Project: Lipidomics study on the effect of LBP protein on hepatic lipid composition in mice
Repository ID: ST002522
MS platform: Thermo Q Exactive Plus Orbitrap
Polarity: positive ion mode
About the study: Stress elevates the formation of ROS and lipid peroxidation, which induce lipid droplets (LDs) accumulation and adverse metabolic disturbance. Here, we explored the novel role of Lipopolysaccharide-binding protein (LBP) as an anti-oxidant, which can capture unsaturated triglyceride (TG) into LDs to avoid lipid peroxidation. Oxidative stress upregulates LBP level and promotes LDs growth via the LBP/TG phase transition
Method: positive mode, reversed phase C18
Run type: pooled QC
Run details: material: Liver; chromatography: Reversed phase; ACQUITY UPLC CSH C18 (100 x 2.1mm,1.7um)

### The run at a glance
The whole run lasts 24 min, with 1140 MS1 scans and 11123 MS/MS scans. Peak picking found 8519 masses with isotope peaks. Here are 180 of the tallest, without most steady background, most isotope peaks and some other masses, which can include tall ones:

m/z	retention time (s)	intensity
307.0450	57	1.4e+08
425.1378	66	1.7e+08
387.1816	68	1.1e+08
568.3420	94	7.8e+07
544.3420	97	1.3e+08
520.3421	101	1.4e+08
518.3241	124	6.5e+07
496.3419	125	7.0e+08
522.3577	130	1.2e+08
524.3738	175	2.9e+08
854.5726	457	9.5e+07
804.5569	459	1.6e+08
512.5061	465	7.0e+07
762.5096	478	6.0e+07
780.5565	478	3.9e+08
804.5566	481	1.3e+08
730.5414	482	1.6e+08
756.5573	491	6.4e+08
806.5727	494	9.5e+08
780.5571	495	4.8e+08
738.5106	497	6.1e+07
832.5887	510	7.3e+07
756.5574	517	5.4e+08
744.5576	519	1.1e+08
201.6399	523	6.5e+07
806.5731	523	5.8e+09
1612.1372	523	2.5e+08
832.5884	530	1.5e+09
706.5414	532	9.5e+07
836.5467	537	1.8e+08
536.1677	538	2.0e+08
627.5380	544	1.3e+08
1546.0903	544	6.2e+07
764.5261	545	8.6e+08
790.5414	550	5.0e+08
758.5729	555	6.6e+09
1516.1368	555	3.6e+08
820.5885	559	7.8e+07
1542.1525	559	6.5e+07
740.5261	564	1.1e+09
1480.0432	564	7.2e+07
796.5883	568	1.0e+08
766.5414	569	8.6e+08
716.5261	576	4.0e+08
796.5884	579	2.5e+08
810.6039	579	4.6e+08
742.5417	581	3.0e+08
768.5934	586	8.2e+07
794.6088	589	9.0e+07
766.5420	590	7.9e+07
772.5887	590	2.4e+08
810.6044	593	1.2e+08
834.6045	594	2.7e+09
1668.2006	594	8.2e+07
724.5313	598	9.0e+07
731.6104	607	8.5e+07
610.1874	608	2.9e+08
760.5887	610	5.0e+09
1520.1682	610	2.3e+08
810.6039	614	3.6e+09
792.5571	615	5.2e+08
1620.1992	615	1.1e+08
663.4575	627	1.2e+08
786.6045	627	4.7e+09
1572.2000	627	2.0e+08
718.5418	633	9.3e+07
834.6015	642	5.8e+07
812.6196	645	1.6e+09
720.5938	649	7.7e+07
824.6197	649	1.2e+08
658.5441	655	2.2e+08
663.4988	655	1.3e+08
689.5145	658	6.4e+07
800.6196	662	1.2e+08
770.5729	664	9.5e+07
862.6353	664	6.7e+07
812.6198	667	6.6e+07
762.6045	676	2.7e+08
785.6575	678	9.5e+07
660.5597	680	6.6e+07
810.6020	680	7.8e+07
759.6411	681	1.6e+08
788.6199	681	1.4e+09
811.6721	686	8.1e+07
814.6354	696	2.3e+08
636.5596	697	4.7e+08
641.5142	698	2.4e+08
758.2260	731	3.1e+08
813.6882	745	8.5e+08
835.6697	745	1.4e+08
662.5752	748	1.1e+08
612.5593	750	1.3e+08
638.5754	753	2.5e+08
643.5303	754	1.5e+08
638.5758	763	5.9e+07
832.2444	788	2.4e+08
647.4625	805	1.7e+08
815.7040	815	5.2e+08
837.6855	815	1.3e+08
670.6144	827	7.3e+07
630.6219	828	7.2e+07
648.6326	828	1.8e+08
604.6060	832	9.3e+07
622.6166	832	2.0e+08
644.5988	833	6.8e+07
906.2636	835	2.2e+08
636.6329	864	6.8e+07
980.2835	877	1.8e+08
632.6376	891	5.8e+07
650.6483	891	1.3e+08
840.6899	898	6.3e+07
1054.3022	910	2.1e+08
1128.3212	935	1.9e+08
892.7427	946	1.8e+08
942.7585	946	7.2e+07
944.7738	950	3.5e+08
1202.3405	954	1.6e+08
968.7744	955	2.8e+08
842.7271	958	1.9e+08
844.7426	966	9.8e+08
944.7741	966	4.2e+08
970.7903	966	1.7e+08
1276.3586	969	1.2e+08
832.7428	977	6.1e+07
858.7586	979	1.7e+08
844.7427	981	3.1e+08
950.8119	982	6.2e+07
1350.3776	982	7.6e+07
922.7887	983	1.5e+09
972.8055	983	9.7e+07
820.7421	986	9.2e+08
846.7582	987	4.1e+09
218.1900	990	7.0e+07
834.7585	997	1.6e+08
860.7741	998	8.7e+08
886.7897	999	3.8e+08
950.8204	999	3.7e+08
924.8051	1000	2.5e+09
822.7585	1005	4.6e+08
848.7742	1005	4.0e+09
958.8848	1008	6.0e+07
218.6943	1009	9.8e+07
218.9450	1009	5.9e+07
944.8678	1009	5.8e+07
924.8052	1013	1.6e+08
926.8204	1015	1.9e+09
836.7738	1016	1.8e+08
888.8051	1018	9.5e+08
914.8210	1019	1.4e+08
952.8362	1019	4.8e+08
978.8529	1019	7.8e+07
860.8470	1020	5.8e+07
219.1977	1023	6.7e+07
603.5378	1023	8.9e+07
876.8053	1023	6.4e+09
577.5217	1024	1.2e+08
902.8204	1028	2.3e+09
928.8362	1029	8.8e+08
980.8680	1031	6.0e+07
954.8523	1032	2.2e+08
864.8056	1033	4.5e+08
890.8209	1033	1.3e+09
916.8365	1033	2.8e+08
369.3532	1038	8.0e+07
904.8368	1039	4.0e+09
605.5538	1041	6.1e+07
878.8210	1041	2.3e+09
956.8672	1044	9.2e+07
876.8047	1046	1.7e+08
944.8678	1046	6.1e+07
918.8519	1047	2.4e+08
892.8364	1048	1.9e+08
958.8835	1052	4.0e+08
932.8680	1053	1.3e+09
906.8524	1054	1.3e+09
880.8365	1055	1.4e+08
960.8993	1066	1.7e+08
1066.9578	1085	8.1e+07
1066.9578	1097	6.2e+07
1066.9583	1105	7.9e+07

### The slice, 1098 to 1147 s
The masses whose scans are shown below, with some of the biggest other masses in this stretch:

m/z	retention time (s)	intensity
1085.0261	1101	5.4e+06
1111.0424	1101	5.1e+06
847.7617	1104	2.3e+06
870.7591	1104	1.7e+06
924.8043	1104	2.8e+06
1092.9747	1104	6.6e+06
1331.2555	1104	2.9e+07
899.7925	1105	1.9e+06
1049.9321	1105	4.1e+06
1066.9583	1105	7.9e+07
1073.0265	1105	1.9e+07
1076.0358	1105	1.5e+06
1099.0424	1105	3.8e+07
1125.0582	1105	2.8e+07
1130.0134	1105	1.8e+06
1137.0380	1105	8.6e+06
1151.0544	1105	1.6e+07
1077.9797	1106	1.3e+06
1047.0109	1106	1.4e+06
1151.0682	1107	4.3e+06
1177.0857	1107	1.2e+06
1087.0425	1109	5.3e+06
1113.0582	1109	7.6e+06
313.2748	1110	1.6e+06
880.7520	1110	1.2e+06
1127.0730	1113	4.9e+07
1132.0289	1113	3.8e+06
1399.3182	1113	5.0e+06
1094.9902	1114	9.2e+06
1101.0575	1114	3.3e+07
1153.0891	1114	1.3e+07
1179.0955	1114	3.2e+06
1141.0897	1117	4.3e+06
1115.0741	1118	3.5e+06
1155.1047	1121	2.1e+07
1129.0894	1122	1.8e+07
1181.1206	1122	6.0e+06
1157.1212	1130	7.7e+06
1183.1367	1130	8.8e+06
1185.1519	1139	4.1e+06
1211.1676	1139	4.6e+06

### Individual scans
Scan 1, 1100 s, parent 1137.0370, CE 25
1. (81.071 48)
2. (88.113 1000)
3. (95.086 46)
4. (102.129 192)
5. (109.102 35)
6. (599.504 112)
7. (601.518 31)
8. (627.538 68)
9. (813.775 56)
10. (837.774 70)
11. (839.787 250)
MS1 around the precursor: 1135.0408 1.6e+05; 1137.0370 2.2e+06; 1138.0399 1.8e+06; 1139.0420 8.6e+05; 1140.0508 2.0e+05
Fragments with one fitting formula: 102.129 C6H16N+, 88.113 C5H14N+. No formula scored well. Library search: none.

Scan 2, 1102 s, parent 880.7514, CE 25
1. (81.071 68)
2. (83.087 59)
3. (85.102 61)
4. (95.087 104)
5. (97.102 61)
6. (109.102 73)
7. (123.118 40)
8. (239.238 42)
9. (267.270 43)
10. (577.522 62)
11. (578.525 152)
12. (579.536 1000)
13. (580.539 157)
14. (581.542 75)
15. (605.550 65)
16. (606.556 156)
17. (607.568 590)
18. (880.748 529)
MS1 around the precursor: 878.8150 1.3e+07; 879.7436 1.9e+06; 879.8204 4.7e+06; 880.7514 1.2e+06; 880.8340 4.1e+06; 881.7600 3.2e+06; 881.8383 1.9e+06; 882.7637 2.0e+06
Fragments with one fitting formula: 109.102 C8H13+, 97.102 C7H13+, 95.087 C7H11+, 85.102 C6H13+, 83.087 C6H11+, 81.071 C6H9+. No formula scored well. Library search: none. The spectrum may be mixed.

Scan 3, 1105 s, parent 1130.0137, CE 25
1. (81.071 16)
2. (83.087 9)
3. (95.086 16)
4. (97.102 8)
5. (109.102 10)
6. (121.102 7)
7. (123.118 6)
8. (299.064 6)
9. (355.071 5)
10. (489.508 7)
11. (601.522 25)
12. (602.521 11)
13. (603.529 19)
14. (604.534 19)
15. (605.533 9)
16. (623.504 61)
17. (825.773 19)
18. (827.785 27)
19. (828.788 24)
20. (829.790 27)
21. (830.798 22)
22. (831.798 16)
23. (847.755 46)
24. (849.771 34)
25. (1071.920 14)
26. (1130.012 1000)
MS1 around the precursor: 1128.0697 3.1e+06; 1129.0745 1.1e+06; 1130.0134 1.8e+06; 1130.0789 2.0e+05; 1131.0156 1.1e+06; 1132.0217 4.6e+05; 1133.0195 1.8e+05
Ion formula probably C73H134NaO6+.
Annotated peaks: 81.071 = C6H9+ | 83.087 = C6H11+ | 95.086 = C7H11+ | 97.102 = C7H13+ | 109.102 = C8H13+ | 121.102 = C9H13+ | 123.118 = C9H15+ | 489.508 = C34H65O+ | 623.504 = C39H68NaO4+ | 829.790 = C58H101O2+ | 830.798 = C58H102O2+• | 831.798 = C56H104NaO2+ | 847.755 = C55H100NaO4+ | 849.771 = C55H102NaO4+ | 1130.012 = precursor

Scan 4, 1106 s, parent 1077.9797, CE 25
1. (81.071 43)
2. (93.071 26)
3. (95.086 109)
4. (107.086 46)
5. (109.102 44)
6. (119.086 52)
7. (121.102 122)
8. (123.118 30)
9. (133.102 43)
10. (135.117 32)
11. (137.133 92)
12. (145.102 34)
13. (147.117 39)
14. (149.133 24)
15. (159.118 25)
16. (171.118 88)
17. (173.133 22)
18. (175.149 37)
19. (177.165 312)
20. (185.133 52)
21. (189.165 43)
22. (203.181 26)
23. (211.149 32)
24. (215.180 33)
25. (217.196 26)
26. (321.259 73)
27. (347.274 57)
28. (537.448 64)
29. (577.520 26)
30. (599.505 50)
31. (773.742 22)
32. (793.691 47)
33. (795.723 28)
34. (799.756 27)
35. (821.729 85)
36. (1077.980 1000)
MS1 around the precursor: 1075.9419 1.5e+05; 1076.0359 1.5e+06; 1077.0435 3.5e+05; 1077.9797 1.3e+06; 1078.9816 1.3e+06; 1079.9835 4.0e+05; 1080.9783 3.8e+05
Ion formula probably C69H130NaO6+.
Annotated peaks: 81.071 = C6H9+ | 93.071 = C7H9+ | 95.086 = C7H11+ | 107.086 = C8H11+ | 109.102 = C8H13+ | 119.086 = C9H11+ | 121.102 = C9H13+ | 123.118 = C9H15+ | 133.102 = C10H13+ | 135.117 = C10H15+ | 137.133 = C10H17+ | 145.102 = C11H13+ | 147.117 = C11H15+ | 149.133 = C11H17+ | 159.118 = C12H15+ | 171.118 = C13H15+ | 173.133 = C13H17+ | 175.149 = C13H19+ | 177.165 = C13H21+ | 185.133 = C14H17+ | 189.165 = C14H21+ | 203.181 = C15H23+ | 215.180 = C16H23+ | 217.196 = C16H25+ | 599.505 = C37H68NaO4+ | 799.756 = C51H100NaO4+ | 1077.980 = precursor

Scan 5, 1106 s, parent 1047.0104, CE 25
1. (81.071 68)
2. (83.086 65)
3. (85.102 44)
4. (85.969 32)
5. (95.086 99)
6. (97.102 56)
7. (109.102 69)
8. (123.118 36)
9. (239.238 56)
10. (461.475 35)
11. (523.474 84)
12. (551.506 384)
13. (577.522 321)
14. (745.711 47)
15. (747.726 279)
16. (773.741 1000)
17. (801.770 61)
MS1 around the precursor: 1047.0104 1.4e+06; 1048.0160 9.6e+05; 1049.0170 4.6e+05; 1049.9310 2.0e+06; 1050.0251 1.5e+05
Fragments with one fitting formula: 109.102 C8H13+, 97.102 C7H13+, 95.086 C7H11+, 83.086 C6H11+, 81.071 C6H9+. No formula scored well. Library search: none.

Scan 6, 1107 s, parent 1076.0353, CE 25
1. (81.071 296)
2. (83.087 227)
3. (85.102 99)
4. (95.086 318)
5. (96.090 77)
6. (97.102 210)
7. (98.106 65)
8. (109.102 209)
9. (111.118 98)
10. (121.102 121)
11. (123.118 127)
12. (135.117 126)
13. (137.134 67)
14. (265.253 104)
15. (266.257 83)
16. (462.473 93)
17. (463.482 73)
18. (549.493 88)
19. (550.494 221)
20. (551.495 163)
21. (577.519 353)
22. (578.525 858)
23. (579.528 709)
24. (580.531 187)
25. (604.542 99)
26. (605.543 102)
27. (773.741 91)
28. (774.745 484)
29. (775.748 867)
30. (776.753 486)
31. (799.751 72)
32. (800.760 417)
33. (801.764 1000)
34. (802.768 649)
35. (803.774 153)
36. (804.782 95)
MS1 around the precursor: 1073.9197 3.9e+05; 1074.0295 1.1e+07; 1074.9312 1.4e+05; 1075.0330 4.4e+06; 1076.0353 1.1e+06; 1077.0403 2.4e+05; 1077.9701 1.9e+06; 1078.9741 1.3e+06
Ion formula probably C68H135N2O6+. This ion alone may not settle the call.

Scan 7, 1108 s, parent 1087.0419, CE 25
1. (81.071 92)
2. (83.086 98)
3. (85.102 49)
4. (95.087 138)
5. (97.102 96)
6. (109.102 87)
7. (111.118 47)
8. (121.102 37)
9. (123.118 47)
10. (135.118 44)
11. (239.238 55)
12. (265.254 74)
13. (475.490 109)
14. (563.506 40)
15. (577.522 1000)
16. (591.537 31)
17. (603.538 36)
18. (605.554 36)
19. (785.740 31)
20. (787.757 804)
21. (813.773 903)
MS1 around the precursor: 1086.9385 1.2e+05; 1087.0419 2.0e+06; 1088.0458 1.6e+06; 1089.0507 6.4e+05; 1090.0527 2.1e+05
Ion formula probably C70H136NO6+. Estimated probability 0.83.
Annotated peaks: 81.071 = C6H9+ | 83.086 = C6H11+ | 85.102 = C6H13+ | 95.087 = C7H11+ | 97.102 = C7H13+ | 109.102 = C8H13+ | 111.118 = C8H15+ | 123.118 = C9H15+ | 135.118 = C10H15+ | 239.238 = C16H31O+ | 265.254 = C18H33O+ | 475.490 = C33H63O+ | 787.757 = C52H99O4+ | 813.773 = C54H101O4+

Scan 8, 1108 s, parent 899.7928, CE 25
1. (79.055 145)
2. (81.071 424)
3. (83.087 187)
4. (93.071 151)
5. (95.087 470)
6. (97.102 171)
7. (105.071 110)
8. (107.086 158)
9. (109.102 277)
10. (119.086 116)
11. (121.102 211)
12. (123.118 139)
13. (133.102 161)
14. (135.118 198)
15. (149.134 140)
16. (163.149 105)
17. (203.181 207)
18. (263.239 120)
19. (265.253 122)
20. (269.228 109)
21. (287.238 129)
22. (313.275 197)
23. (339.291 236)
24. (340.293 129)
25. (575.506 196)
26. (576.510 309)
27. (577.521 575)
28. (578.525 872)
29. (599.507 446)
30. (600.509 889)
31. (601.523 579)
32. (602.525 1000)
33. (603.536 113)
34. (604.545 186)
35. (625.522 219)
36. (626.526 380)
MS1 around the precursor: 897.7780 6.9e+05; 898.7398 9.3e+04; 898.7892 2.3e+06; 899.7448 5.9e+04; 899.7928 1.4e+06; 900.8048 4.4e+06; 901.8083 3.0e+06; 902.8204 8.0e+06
Composition C57H104NO6+; not identified further. Estimated probability 0.98. Likely class: Glycerolipids. What was isolated is the M+1 isotope of that ion.

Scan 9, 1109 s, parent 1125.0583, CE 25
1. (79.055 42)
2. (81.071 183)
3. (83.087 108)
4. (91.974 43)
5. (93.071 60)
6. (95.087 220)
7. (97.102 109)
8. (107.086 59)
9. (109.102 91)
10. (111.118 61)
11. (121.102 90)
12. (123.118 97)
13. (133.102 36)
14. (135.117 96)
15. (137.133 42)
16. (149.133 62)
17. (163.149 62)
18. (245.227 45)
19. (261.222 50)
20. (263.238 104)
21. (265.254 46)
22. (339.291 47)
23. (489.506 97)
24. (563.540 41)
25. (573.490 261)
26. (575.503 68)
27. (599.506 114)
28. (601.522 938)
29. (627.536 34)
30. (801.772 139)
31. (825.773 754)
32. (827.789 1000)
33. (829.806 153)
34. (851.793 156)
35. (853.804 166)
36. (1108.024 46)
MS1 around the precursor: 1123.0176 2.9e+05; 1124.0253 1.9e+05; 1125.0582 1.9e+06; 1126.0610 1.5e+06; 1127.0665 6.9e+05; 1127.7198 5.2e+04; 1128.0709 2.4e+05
Likely formula C73H134O6 ([M+NH4]+, ion C73H138NO6+). Estimated probability 0.78.
Annotated peaks: 79.055 = C6H7+ | 81.071 = C6H9+ | 83.087 = C6H11+ | 93.071 = C7H9+ | 95.087 = C7H11+ | 97.102 = C7H13+ | 107.086 = C8H11+ | 109.102 = C8H13+ | 111.118 = C8H15+ | 121.102 = C9H13+ | 123.118 = C9H15+ | 135.117 = C10H15+ | 137.133 = C10H17+ | 149.133 = C11H17+ | 163.149 = C12H19+ | 245.227 = C18H29+ | 265.254 = C18H33O+ | 489.506 = C34H65O+ | 825.773 = C55H101O4+ | 827.789 = C55H103O4+ | 829.806 = C55H105O4+ | 851.793 = C57H103O4+

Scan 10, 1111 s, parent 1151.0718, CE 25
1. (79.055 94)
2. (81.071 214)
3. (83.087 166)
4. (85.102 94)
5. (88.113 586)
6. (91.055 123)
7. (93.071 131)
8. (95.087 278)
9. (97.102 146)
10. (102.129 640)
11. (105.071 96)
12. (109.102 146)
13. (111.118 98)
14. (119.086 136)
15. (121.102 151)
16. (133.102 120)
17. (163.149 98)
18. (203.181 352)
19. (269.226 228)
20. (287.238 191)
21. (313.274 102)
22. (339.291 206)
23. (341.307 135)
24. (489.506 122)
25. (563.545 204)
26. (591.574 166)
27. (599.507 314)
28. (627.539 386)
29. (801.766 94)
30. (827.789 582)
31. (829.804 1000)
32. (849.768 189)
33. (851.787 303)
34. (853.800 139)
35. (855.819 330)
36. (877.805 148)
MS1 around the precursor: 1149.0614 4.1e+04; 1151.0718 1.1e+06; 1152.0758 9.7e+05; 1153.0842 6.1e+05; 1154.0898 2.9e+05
Ion formula probably C75H140NO6+. Estimated probability 0.88. Likely class: Glycerolipids.
Annotated peaks: 79.055 = C6H7+ | 81.071 = C6H9+ | 83.087 = C6H11+ | 85.102 = C6H13+ | 91.055 = C7H7+ | 93.071 = C7H9+ | 95.087 = C7H11+ | 97.102 = C7H13+ | 105.071 = C8H9+ | 109.102 = C8H13+ | 111.118 = C8H15+ | 119.086 = C9H11+ | 121.102 = C9H13+ | 133.102 = C10H13+ | 163.149 = C12H19+ | 203.181 = C15H23+ | 339.291 = C21H39O3+ | 341.307 = C21H41O3+ | 489.506 = C34H65O+ | 827.789 = C55H103O4+

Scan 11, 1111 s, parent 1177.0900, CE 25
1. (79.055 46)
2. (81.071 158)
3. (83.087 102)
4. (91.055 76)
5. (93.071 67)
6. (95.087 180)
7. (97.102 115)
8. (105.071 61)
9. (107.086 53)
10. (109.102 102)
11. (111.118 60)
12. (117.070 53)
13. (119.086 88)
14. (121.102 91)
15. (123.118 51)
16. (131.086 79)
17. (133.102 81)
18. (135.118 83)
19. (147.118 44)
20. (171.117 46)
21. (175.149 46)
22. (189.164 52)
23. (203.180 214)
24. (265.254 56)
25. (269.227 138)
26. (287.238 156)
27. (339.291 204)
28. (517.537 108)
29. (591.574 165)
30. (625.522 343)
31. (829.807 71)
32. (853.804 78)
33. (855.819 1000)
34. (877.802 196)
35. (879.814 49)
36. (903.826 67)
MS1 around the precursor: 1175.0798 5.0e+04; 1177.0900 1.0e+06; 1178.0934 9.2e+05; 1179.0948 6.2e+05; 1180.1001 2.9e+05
Composition C77H142NO6+; not identified further.

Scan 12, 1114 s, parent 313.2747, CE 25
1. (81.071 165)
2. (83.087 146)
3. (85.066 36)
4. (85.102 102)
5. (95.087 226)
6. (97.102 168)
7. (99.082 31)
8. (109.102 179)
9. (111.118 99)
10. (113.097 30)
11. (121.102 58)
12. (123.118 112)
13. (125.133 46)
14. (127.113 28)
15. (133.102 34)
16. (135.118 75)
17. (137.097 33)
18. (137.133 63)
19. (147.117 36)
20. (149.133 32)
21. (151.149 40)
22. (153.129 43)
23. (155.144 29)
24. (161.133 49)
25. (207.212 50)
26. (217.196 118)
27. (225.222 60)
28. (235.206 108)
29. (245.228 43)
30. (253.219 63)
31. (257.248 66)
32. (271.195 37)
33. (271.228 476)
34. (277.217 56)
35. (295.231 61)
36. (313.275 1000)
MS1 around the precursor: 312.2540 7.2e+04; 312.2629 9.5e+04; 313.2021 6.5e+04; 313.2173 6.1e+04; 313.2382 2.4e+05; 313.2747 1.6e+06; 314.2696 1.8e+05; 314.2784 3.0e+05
Composition C19H37O3+; not identified further. Possibly formed in the source. Estimated probability 0.99.
Annotated peaks: 81.071 = C6H9+ | 83.087 = C6H11+ | 85.066 = C5H9O+ | 85.102 = C6H13+ | 95.087 = C7H11+ | 97.102 = C7H13+ | 99.082 = C6H11O+ | 109.102 = C8H13+ | 111.118 = C8H15+ | 113.097 = C7H13O+ | 121.102 = C9H13+ | 123.118 = C9H15+ | 125.133 = C9H17+ | 127.113 = C8H15O+ | 133.102 = C10H13+ | 135.118 = C10H15+ | 137.097 = C9H13O+ | 137.133 = C10H17+ | 147.117 = C11H15+ | 149.133 = C11H17+ | 151.149 = C11H19+ | 153.129 = C10H17O+ | 155.144 = C10H19O+ | 161.133 = C12H17+ | 207.212 = C15H27+ | 217.196 = C16H25+ | 245.228 = C18H29+ | 253.219 = C16H29O2+ loss of C3H8O | 313.275 = precursor

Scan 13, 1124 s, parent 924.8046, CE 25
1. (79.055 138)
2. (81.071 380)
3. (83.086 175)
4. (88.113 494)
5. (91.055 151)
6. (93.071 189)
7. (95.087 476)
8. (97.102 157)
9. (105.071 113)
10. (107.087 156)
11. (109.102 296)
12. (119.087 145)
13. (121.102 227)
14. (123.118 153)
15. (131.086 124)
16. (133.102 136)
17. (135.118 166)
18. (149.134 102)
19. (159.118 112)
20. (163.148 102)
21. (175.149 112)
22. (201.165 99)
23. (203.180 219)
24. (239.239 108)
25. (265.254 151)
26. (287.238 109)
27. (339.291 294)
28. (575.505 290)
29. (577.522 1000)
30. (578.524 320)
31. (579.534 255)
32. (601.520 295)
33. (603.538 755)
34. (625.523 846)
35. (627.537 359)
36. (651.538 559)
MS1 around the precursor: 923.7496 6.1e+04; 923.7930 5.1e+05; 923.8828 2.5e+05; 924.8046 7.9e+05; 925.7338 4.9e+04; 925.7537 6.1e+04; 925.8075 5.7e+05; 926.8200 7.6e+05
Composition C59H106NO6+; not identified further. Estimated probability 0.99. Likely class: Glycerolipids.
Annotated peaks: 79.055 = C6H7+ | 81.071 = C6H9+ | 83.086 = C6H11+ | 91.055 = C7H7+ | 93.071 = C7H9+ | 95.087 = C7H11+ | 97.102 = C7H13+ | 105.071 = C8H9+ | 107.087 = C8H11+ | 109.102 = C8H13+ | 119.087 = C9H11+ | 121.102 = C9H13+ | 123.118 = C9H15+ | 131.086 = C10H11+ | 133.102 = C10H13+ | 135.118 = C10H15+ | 149.134 = C11H17+ | 159.118 = C12H15+ | 175.149 = C13H19+ | 201.165 = C15H21+ | 203.180 = C15H23+ | 239.239 = C16H31O+ | 287.238 = C20H31O+ | 577.522 = C37H69O4+ | 603.538 = C39H71O4+ | 625.523 = C41H69O4+ | 651.538 = C43H71O4+

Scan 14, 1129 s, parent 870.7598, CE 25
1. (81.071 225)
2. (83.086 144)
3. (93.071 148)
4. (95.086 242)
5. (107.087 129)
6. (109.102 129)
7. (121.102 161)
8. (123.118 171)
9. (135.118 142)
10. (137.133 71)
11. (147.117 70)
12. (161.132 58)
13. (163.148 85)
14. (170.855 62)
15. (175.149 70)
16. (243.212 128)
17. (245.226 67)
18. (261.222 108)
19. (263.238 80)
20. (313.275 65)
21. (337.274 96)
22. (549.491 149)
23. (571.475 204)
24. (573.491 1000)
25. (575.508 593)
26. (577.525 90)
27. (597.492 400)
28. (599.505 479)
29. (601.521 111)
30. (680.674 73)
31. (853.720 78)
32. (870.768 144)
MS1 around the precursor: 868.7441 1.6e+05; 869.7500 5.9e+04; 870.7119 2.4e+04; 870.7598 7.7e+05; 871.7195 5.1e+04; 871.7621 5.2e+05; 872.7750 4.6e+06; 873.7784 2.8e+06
Likely formula C55H96O6 ([M+NH4]+, ion C55H100NO6+). Estimated probability 0.93. Likely class: Glycerolipids.
Annotated peaks: 81.071 = C6H9+ | 83.086 = C6H11+ | 93.071 = C7H9+ | 95.086 = C7H11+ | 107.087 = C8H11+ | 109.102 = C8H13+ | 121.102 = C9H13+ | 123.118 = C9H15+ | 135.118 = C10H15+ | 137.133 = C10H17+ | 147.117 = C11H15+ | 175.149 = C13H19+ | 243.212 = C18H27+ | 263.238 = C18H31O+ | 549.491 = C35H65O4+ | 571.475 = C37H63O4+ | 573.491 = C37H65O4+ | 575.508 = C37H67O4+ | 577.525 = C37H69O4+ | 597.492 = C39H65O4+ | 680.674 = C47H86NO+ | 870.768 = precursor

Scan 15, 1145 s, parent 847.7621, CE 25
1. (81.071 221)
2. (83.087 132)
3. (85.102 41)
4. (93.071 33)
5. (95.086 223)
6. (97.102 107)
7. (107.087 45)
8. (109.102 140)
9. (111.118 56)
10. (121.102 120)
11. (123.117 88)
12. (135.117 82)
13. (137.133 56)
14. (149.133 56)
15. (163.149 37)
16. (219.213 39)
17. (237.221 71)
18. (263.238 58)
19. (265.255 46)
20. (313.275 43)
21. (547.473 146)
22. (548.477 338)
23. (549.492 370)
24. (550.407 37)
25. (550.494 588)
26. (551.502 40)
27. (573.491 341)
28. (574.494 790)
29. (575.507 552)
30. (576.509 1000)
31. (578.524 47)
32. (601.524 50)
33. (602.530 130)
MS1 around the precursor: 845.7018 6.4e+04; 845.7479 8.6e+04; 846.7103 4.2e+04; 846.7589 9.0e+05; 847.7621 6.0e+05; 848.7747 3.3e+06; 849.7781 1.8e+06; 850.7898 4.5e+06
Composition C53H100NO6+; not identified further. What was isolated is the M+1 isotope of that ion.

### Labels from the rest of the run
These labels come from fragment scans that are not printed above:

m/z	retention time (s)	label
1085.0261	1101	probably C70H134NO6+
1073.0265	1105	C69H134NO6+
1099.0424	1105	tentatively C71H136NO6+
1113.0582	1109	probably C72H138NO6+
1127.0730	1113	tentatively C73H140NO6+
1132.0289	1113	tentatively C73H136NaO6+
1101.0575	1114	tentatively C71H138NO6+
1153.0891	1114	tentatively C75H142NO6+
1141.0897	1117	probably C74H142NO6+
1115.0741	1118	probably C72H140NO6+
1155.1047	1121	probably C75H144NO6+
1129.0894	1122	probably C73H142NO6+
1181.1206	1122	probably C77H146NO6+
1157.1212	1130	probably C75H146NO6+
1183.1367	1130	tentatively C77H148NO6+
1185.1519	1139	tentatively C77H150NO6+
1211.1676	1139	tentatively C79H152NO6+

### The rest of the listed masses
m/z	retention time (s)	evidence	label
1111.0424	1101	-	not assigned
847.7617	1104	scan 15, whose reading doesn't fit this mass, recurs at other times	not assigned (perhaps background, or a peak's tail)
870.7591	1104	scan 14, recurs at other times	probably C55H96O6 [M+NH4]+ (perhaps background, or a peak's tail)
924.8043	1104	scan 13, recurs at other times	C59H106NO6+ (perhaps background, or a peak's tail)
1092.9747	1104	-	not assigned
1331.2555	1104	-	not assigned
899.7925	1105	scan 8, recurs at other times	perhaps an isotope peak of C57H104NO6+ (perhaps background, or a peak's tail)
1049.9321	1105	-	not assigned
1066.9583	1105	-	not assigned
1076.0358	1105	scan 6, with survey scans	probably an isotope peak of 1073.0265, and not the ion that its scan alone suggests
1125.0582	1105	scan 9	probably C73H134O6 [M+NH4]+
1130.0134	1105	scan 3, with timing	probably [M+Na]+ of the molecule that gives 1125.0582 (C73H134O6)
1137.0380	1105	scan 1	not assigned
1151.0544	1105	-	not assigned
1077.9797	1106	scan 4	tentatively C69H130NaO6+
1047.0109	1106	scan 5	not assigned
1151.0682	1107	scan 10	tentatively C75H140NO6+
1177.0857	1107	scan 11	probably C77H142NO6+
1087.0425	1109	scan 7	tentatively C70H136NO6+
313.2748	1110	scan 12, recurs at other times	C19H37O3+ (perhaps background, or a peak's tail)
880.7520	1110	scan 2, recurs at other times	not assigned (perhaps background, or a peak's tail)
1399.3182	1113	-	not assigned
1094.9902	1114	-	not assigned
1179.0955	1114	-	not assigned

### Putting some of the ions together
- At 1105 s, 2 masses probably come from one molecule, C73H134O6: 1125.0582 [M+NH4]+ and 1130.0134 [M+Na]+.